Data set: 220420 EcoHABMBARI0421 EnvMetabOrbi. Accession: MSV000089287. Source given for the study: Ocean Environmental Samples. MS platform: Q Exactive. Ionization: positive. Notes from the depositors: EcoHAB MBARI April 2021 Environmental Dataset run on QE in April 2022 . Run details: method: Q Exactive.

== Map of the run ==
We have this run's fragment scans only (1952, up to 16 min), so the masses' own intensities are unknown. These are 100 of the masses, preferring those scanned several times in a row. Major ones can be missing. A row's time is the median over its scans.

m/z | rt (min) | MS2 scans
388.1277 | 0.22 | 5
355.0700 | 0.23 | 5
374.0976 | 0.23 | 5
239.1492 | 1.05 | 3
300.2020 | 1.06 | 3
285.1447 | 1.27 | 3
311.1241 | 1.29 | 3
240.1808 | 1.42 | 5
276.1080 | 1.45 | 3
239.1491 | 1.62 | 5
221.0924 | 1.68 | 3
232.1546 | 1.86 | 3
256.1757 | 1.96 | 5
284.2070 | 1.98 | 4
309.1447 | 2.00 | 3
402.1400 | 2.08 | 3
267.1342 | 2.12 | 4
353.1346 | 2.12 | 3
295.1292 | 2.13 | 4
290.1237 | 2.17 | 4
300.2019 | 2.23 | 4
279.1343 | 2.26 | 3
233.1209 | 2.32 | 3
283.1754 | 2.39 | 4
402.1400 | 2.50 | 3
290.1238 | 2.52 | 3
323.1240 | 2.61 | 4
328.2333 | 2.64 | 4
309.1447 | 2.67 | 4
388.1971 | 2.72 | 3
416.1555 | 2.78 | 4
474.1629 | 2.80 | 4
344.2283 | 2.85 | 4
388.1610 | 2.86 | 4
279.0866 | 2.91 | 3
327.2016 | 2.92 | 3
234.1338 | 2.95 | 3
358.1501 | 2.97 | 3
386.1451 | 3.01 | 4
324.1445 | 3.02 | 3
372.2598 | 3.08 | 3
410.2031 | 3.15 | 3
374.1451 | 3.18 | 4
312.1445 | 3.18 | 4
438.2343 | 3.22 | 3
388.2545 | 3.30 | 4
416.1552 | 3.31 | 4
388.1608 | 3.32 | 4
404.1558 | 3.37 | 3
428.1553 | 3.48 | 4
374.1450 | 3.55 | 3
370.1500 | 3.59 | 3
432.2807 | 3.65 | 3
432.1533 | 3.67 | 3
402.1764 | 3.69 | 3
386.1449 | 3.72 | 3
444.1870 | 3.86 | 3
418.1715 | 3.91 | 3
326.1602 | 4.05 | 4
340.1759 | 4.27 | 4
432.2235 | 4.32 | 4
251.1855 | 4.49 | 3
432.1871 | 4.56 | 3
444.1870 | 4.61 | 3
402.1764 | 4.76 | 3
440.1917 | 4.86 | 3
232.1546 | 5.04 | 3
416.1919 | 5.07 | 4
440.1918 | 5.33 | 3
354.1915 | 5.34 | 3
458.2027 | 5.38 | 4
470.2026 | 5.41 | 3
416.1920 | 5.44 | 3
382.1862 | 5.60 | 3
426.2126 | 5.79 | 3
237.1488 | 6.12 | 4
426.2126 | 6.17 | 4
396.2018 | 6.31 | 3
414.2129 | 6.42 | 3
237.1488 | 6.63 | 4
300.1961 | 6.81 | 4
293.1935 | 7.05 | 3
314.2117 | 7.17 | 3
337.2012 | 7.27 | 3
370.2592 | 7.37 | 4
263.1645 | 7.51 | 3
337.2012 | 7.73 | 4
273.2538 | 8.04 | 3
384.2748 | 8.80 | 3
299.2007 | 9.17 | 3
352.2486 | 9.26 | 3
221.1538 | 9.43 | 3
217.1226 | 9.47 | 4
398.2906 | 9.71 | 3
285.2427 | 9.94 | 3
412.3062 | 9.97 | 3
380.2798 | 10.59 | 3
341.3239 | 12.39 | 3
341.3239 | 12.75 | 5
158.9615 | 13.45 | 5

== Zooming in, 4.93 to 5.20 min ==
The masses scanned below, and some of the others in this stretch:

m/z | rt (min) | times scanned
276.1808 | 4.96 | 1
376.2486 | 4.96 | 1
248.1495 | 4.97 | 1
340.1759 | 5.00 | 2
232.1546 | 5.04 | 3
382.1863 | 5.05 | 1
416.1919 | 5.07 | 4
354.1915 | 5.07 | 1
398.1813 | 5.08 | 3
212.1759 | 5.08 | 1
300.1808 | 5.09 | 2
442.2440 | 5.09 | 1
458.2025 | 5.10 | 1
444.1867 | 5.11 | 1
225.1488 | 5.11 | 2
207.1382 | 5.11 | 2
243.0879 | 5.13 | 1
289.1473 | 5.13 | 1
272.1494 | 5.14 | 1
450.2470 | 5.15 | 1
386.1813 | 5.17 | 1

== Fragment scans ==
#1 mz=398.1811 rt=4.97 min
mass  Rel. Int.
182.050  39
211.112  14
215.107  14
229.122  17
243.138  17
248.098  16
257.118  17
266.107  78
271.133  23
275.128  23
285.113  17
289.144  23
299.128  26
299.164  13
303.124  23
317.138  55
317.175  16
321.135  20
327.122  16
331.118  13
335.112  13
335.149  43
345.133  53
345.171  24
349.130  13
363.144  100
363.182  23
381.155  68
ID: Ion C19H28NO8+, likely [M+NH4]+ of C19H24O8; structure open.
Annotated peaks: 381.155: C19H25O8+ (NH3 lost); 363.144: C19H23O7+ (H2O + NH3 lost); 345.133: C19H21O6+ (2 H2O + NH3 lost); 335.149: C18H23O6+ (CH5NO2 lost); 331.118: C18H19O6+; 327.122: C19H19O5+; 321.135: C17H21O6+ (C2H7NO2 lost); 317.138: C18H21O5+; 303.124: C17H19O5+; 299.128: C18H19O4+; 289.144: C17H21O4+; 285.113: C17H17O4+; 275.128: C16H19O4+; 271.133: C17H19O3+; 257.118: C16H17O3+; 243.138: C16H19O2+; 229.122: C15H17O2+; 215.107: C14H15O2+; 211.112: C15H15O+

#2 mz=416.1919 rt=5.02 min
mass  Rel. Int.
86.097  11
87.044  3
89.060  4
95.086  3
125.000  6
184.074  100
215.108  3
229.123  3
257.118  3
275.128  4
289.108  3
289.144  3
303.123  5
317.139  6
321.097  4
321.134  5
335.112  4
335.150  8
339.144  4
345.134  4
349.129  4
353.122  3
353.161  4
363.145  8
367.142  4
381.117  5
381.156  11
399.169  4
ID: Level 4: C19H30NO9+.
Annotated peaks: 381.156: C19H25O8+ (H2O + NH3 lost); 363.145: C19H23O7+ (2 H2O + NH3 lost); 353.161: C18H25O7+ (CH5NO2 lost); 335.150: C18H23O6+; 335.112: C17H19O7+; 321.134: C17H21O6+; 317.139: C18H21O5+; 303.123: C17H19O5+

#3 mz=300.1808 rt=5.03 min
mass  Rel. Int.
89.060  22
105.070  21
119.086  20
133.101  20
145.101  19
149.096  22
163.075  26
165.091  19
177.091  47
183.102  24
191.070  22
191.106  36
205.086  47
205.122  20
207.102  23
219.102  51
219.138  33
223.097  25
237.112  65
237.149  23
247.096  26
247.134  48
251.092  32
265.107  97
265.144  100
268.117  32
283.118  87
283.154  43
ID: Ion C15H26NO5+, likely [M+NH4]+ of C15H22O5; structure open.
Annotated peaks: 283.154: C15H23O5+ (NH3 lost); 265.144: C15H21O4+ (H2O + NH3 lost); 237.149: C14H21O3+ (CH5NO2 lost); 237.112: C13H17O4+; 223.097: C12H15O4+; 219.138: C14H19O2+; 219.102: C13H15O3+; 207.102: C12H15O3+; 205.122: C13H17O2+; 205.086: C12H13O3+; 191.106: C12H15O2+; 183.102: C10H15O3+; 165.091: C10H13O2+; 163.075: C10H11O2+; 149.096: C10H13O+; 145.101: C11H13+; 133.101: C10H13+; 119.086: C9H11+; 105.070: C8H9+; 89.060: C4H9O2+

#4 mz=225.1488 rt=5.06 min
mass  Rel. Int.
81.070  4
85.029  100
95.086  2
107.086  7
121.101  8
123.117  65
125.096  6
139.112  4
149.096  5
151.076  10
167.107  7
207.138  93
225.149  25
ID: Ion C13H21O3+, likely [M+H]+ of C13H20O3; structure open.
Annotated peaks: 225.149: precursor; 207.138: C13H19O2+ (H2O lost); 167.107: C10H15O2+ (C3H6O lost); 151.076: C9H11O2+ (C4H10O lost); 149.096: C10H13O+ (C3H8O2 lost); 125.096: C8H13O+; 123.117: C9H15+; 121.101: C9H13+; 107.086: C8H11+; 85.029: C4H5O2+

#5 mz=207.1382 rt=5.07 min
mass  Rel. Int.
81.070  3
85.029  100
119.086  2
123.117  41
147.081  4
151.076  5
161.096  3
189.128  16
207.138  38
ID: Elutes with scan 4, and the two masses fit one molecule, C13H20O3, as [M+H]+ there and [M+H-H2O]+ here. The ion is then C13H19O2+.
Annotated peaks: 207.138: precursor; 189.128: C13H17O+ (H2O lost); 151.076: C9H11O2+ (C4H8 lost); 147.081: C10H11O+ (C3H8O lost); 123.117: C9H15+ (C4H4O2 lost); 85.029: C4H5O2+

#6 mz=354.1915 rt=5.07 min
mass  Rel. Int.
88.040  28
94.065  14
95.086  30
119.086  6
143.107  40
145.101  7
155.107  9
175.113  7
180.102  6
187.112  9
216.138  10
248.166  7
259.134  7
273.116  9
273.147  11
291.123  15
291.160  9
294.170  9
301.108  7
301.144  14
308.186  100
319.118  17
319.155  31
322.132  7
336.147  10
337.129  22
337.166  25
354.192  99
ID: Composition C18H28NO6+; not identified further. Class: Carboxylic acids and derivatives.
Annotated peaks: 354.192: precursor; 319.155: C18H23O5+ (H2O + NH3 lost); 308.186: C17H26NO4+ (CH2O2 lost); 301.144: C18H21O4+ (2 H2O + NH3 lost); 294.170: C16H24NO4+ (C2H4O2 lost); 291.160: C17H23O4+ (CH5NO2 lost); 291.123: C16H19O5+; 259.134: C16H19O3+; 248.166: C15H22NO2+; 216.138: C14H18NO+; 187.112: C13H15O+; 180.102: C10H14NO2+; 175.113: C12H15O+; 155.107: C9H15O2+; 145.101: C11H13+; 143.107: C8H15O2+; 119.086: C9H11+; 95.086: C7H11+; 94.065: C6H8N+; 88.040: C3H6NO2+

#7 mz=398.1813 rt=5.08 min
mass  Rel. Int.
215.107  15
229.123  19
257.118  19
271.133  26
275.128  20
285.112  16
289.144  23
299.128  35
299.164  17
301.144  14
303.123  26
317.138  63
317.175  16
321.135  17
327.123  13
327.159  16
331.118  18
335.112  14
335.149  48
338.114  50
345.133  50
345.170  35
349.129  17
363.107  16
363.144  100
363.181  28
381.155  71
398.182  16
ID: Ion C19H28NO8+, likely [M+NH4]+ of C19H24O8; structure open.
Annotated peaks: 398.182: precursor; 381.155: C19H25O8+ (NH3 lost); 363.144: C19H23O7+ (H2O + NH3 lost); 349.129: C18H21O7+; 345.133: C19H21O6+ (2 H2O + NH3 lost); 335.149: C18H23O6+ (CH5NO2 lost); 331.118: C18H19O6+; 327.123: C19H19O5+; 321.135: C17H21O6+ (C2H7NO2 lost); 317.138: C18H21O5+; 303.123: C17H19O5+; 301.144: C18H21O4+; 299.128: C18H19O4+; 289.144: C17H21O4+; 285.112: C17H17O4+; 275.128: C16H19O4+; 271.133: C17H19O3+; 257.118: C16H17O3+; 229.123: C15H17O2+; 215.107: C14H15O2+

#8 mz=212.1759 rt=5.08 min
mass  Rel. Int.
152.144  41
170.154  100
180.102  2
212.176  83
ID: Ion C11H22N3O+, likely [M+H]+ of C11H21N3O; structure open.
Annotated peaks: 212.176: precursor; 170.154: C10H20NO+ (CH2N2 lost); 152.144: C10H18N+ (CH4N2O lost)

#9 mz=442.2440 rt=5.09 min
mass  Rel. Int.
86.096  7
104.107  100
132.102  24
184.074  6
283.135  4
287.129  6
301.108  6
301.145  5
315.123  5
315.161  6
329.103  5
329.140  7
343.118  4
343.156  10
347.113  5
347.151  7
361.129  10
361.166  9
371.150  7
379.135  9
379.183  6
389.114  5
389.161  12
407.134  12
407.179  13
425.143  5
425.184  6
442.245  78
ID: Small ions: 132.102 C6H14NO2+, 104.107 C5H14NO+, 86.096 C5H12N+.

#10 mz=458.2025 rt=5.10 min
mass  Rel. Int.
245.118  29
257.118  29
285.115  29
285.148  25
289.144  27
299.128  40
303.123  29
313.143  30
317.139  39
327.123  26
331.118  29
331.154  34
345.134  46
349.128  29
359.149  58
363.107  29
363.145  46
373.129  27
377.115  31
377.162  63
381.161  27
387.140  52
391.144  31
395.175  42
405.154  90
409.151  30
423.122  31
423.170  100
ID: Ion C21H32NO10+, likely [M+NH4]+ of C21H28O10; structure open.
Annotated peaks: 405.154: C21H25O8+ (2 H2O + NH3 lost); 373.129: C20H21O7+; 363.145: C19H23O7+; 363.107: C18H19O8+; 359.149: C20H23O6+; 349.128: C18H21O7+; 345.134: C19H21O6+; 331.154: C19H23O5+; 331.118: C18H19O6+; 327.123: C19H19O5+; 317.139: C18H21O5+; 313.143: C19H21O4+; 299.128: C18H19O4+; 289.144: C17H21O4+; 285.148: C18H21O3+; 245.118: C15H17O3+

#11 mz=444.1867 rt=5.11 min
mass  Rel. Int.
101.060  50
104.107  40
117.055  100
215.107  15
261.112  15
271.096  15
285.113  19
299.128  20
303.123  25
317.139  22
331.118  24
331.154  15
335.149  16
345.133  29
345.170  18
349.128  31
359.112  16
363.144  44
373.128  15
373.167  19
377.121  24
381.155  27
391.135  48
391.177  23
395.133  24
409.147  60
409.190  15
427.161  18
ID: Composition C20H30NO10+; not identified further.
Annotated peaks: 427.161: C20H27O10+ (NH3 lost); 381.155: C19H25O8+ (CH5NO2 lost); 373.128: C20H21O7+; 363.144: C19H23O7+; 349.128: C18H21O7+; 345.133: C19H21O6+; 335.149: C18H23O6+; 331.154: C19H23O5+; 331.118: C18H19O6+; 317.139: C18H21O5+; 303.123: C17H19O5+; 299.128: C18H19O4+; 285.113: C17H17O4+; 261.112: C15H17O4+; 215.107: C14H15O2+; 117.055: C5H9O3+; 101.060: C5H9O2+

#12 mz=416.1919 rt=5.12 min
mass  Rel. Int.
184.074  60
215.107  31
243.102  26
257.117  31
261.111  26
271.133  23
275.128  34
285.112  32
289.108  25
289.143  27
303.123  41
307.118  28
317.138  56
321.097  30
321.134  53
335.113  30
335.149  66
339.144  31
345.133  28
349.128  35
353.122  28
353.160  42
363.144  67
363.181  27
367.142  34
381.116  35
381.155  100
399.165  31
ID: Formula C19H26O9 ([M+NH4]+), rings plus double bonds: 7. No structure assigned.
Annotated peaks: 399.165: C19H27O9+ (NH3 lost); 381.155: C19H25O8+ (H2O + NH3 lost); 363.144: C19H23O7+ (2 H2O + NH3 lost); 353.160: C18H25O7+ (CH5NO2 lost); 349.128: C18H21O7+; 345.133: C19H21O6+; 339.144: C17H23O7+ (C2H7NO2 lost); 335.149: C18H23O6+; 335.113: C17H19O7+; 321.134: C17H21O6+; 321.097: C16H17O7+; 307.118: C16H19O6+; 303.123: C17H19O5+; 289.143: C17H21O4+; 289.108: C16H17O5+; 285.112: C17H17O4+; 275.128: C16H19O4+; 271.133: C17H19O3+; 257.117: C16H17O3+; 215.107: C14H15O2+

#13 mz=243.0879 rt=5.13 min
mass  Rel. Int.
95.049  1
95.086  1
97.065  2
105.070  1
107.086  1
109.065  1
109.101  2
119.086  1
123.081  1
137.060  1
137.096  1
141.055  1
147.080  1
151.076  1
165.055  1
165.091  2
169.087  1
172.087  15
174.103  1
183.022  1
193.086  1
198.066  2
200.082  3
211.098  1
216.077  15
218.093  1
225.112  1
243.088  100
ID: [M+H]+ of C12H10N4O2; probably lumichrome, Cc1cc2nc3[nH]c(=O)[nH]c(=O)c3nc2cc1C or a near isomer. Class: Pteridines and derivatives.
Annotated peaks: 243.088: precursor; 216.077: C11H10N3O2+ (HCN lost); 200.082: C11H10N3O+ (HNCO lost); 198.066: C11H8N3O+ (CH3NO lost); 172.087: C10H10N3+ (C2HNO2 lost); 147.080: C10H11O+ (C2N4O lost); 137.060: C8H9O2+; 119.086: C9H11+; 105.070: C8H9+; 95.049: C6H7O+

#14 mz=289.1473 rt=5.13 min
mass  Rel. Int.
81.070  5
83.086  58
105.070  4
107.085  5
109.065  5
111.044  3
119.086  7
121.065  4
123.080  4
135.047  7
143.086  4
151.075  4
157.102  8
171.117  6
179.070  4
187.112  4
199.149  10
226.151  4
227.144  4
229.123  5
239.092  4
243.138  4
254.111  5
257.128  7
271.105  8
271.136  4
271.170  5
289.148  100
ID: Candidate ion formulas, none certain: C17H22ClN2+, score 0.90. Top candidate: [M+H]+ of C17H21ClN2. Assuming C17H22ClN2+: peaks explained: 199.149 C15H19+, 171.117 C13H15+, 157.102 C12H13+, 143.086 C11H11+, 119.086 C9H11+, 107.085 C8H11+, 105.070 C8H9+, 83.086 C6H11+, 81.070 C6H9+.

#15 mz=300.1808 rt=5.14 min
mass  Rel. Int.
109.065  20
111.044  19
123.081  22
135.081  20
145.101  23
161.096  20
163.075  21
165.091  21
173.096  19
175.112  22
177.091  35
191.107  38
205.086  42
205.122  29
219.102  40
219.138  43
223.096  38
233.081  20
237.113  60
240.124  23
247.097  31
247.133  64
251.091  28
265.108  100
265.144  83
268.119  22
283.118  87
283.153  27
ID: Composition C15H26NO5+; not identified further.
Annotated peaks: 265.144: C15H21O4+ (H2O + NH3 lost); 247.133: C15H19O3+ (2 H2O + NH3 lost); 240.124: C12H18NO4+ (C3H8O lost); 237.113: C13H17O4+; 223.096: C12H15O4+; 219.138: C14H19O2+; 219.102: C13H15O3+; 205.122: C13H17O2+; 205.086: C12H13O3+; 191.107: C12H15O2+; 175.112: C12H15O+; 173.096: C12H13O+; 165.091: C10H13O2+; 163.075: C10H11O2+; 161.096: C11H13O+; 145.101: C11H13+; 135.081: C9H11O+; 123.081: C8H11O+; 111.044: C6H7O2+; 109.065: C7H9O+

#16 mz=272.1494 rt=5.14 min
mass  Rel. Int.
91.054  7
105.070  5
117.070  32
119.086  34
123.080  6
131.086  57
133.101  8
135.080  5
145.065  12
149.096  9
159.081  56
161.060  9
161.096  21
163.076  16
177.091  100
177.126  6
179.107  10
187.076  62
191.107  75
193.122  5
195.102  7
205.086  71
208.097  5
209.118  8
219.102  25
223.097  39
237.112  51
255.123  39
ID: Ion C13H22NO5+, likely [M+NH4]+ of C13H18O5; structure open.
Annotated peaks: 255.123: C13H19O5+ (NH3 lost); 237.112: C13H17O4+ (H2O + NH3 lost); 223.097: C12H15O4+; 219.102: C13H15O3+ (2 H2O + NH3 lost); 209.118: C12H17O3+ (CH5NO2 lost); 208.097: C11H14NO3+; 205.086: C12H13O3+; 195.102: C11H15O3+ (C2H7NO2 lost); 193.122: C12H17O2+ (CH5NO3 lost); 191.107: C12H15O2+; 187.076: C12H11O2+; 179.107: C11H15O2+ (C2H7NO3 lost); 177.091: C11H13O2+; 163.076: C10H11O2+; 161.096: C11H13O+; 161.060: C10H9O2+; 159.081: C11H11O+; 149.096: C10H13O+; 145.065: C10H9O+; 135.080: C9H11O+; 133.101: C10H13+; 131.086: C10H11+; 123.080: C8H11O+; 119.086: C9H11+; 117.070: C9H9+; 105.070: C8H9+; 91.054: C7H7+

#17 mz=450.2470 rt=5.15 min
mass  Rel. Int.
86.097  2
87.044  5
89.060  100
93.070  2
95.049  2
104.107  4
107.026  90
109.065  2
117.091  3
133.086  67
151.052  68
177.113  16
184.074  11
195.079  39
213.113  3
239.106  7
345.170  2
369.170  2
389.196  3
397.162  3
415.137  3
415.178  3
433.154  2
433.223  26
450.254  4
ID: [M+NH4]+ of C18H37ClO9, probably OCCOCCOCCOCCOCCOCCOCCOCCOCCCl. Class: Organooxygen compounds.
Annotated peaks: 239.106: C10H20ClO4+ (piece *CCOCCOCCOCCOCCCl); 195.079: C8H16ClO3+ (piece *CCOCCOCCOCCCl); 177.113: C8H17O4+ (piece *CCOCCOCCOCCO); 151.052: C6H12ClO2+ (piece *CCOCCOCCCl); 133.086: C6H13O3+ (piece *CCOCCOCCO); 107.026: C4H8ClO+ (piece *CCOCCCl); 89.060: C4H9O2+ (piece *CCOCCO); 87.044: C4H7O2+
Ranked candidates for C18H37ClO9 [M+NH4]+: OCCOCCOCCOCCOCCOCCOCCOCCOCCCl (77%); other (23%)

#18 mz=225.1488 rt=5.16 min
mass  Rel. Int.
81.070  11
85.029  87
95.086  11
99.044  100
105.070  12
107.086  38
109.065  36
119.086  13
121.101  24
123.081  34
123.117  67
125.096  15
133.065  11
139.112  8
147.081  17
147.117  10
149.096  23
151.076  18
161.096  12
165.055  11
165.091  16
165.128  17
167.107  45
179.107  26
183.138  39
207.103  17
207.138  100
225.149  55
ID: Composition C13H21O3+; not identified further.
Annotated peaks: 225.149: precursor; 207.138: C13H19O2+ (H2O lost); 183.138: C11H19O2+ (C2H2O lost); 179.107: C11H15O2+ (C2H6O lost); 167.107: C10H15O2+ (C3H6O lost); 165.128: C11H17O+ (C2H4O2 lost); 165.091: C10H13O2+ (C3H8O lost); 161.096: C11H13O+; 151.076: C9H11O2+ (C4H10O lost); 149.096: C10H13O+ (C3H8O2 lost); 147.117: C11H15+ (C2H6O3 lost); 147.081: C10H11O+; 139.112: C9H15O+ (C4H6O2 lost); 125.096: C8H13O+; 123.117: C9H15+; 123.081: C8H11O+; 121.101: C9H13+; 119.086: C9H11+; 109.065: C7H9O+; 107.086: C8H11+; 105.070: C8H9+; 99.044: C5H7O2+; 95.086: C7H11+; 85.029: C4H5O2+; 81.070: C6H9+

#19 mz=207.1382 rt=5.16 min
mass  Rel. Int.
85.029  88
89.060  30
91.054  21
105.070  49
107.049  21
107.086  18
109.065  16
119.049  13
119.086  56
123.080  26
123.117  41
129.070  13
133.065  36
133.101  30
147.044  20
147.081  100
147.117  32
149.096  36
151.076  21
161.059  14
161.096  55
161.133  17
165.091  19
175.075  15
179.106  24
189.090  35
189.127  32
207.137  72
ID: Appears at about the same time as scan 4, and together they fit one molecule, C13H20O3, as [M+H]+ there and [M+H-H2O]+ here. That would make the ion C13H19O2+.
Annotated peaks: 207.137: precursor; 189.127: C13H17O+ (H2O lost); 179.106: C11H15O2+ (C2H4 lost); 165.091: C10H13O2+ (C3H6 lost); 161.133: C12H17+ (CH2O2 lost); 161.096: C11H13O+ (C2H6O lost); 151.076: C9H11O2+ (C4H8 lost); 149.096: C10H13O+ (C3H6O lost); 147.117: C11H15+ (C2H4O2 lost); 147.081: C10H11O+ (C3H8O lost); 133.101: C10H13+ (C3H6O2 lost); 133.065: C9H9O+ (C4H10O lost); 129.070: C10H9+; 123.117: C9H15+ (C4H4O2 lost); 123.080: C8H11O+ (C5H8O lost); 119.086: C9H11+ (C4H8O2 lost); 119.049: C8H7O+ (C5H12O lost); 109.065: C7H9O+ (C6H10O lost); 107.086: C8H11+; 107.049: C7H7O+; 105.070: C8H9+; 91.054: C7H7+; 85.029: C4H5O2+

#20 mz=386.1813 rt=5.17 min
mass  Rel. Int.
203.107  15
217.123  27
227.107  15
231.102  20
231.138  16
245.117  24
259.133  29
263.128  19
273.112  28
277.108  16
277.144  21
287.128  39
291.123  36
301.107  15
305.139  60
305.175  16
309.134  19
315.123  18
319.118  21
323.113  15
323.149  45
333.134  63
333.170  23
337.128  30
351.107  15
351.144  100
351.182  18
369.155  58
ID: Ion C18H28NO8+, likely [M+NH4]+ of C18H24O8; structure open.
Annotated peaks: 369.155: C18H25O8+ (NH3 lost); 351.144: C18H23O7+ (H2O + NH3 lost); 337.128: C17H21O7+; 333.134: C18H21O6+ (2 H2O + NH3 lost); 323.149: C17H23O6+ (CH5NO2 lost); 323.113: C16H19O7+; 319.118: C17H19O6+; 315.123: C18H19O5+; 309.134: C16H21O6+ (C2H7NO2 lost); 305.139: C17H21O5+; 301.107: C17H17O5+; 291.123: C16H19O5+; 287.128: C17H19O4+; 277.144: C16H21O4+; 277.108: C15H17O5+; 273.112: C16H17O4+; 263.128: C15H19O4+; 259.133: C16H19O3+; 245.117: C15H17O3+; 231.138: C15H19O2+; 227.107: C15H15O2+; 217.123: C14H17O2+; 203.107: C13H15O2+

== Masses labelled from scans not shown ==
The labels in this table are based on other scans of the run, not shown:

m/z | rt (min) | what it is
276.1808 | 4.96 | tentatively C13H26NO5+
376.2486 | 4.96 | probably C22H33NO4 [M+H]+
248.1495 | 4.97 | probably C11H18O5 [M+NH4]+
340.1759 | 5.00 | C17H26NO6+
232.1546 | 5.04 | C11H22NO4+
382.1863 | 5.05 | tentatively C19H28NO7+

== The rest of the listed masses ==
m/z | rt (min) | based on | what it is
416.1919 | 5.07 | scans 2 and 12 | probably C19H26O9 [M+NH4]+
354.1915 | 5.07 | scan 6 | C18H28NO6+
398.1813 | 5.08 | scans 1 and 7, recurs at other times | probably C19H24O8 [M+NH4]+ (perhaps background, or a peak's tail)
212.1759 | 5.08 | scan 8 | probably C11H21N3O [M+H]+
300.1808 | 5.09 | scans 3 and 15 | probably C15H22O5 [M+NH4]+
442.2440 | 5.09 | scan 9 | unlabelled
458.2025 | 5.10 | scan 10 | probably C21H28O10 [M+NH4]+
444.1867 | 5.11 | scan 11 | C20H30NO10+
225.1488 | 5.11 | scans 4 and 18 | probably C13H20O3 [M+H]+
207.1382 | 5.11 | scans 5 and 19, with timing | probably [M+H-H2O]+ of the molecule that gives 225.1488 (C13H20O3)
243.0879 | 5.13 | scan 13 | likely lumichrome or an isomer, C12H10N4O2 [M+H]+
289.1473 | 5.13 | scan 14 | unlabelled
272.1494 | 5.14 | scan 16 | probably C13H18O5 [M+NH4]+
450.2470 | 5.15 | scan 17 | likely OCCOCCOCCOCCOCCOCCOCCOCCOCCCl, C18H37ClO9 [M+NH4]+, usually a lab contaminant
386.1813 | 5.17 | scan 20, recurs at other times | probably C18H24O8 [M+NH4]+ (perhaps background, or a peak's tail)

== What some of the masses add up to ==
- At 5.11 min, 2 masses probably come from one molecule, C13H20O3: 225.1488 [M+H]+ and 207.1382 [M+H-H2O]+.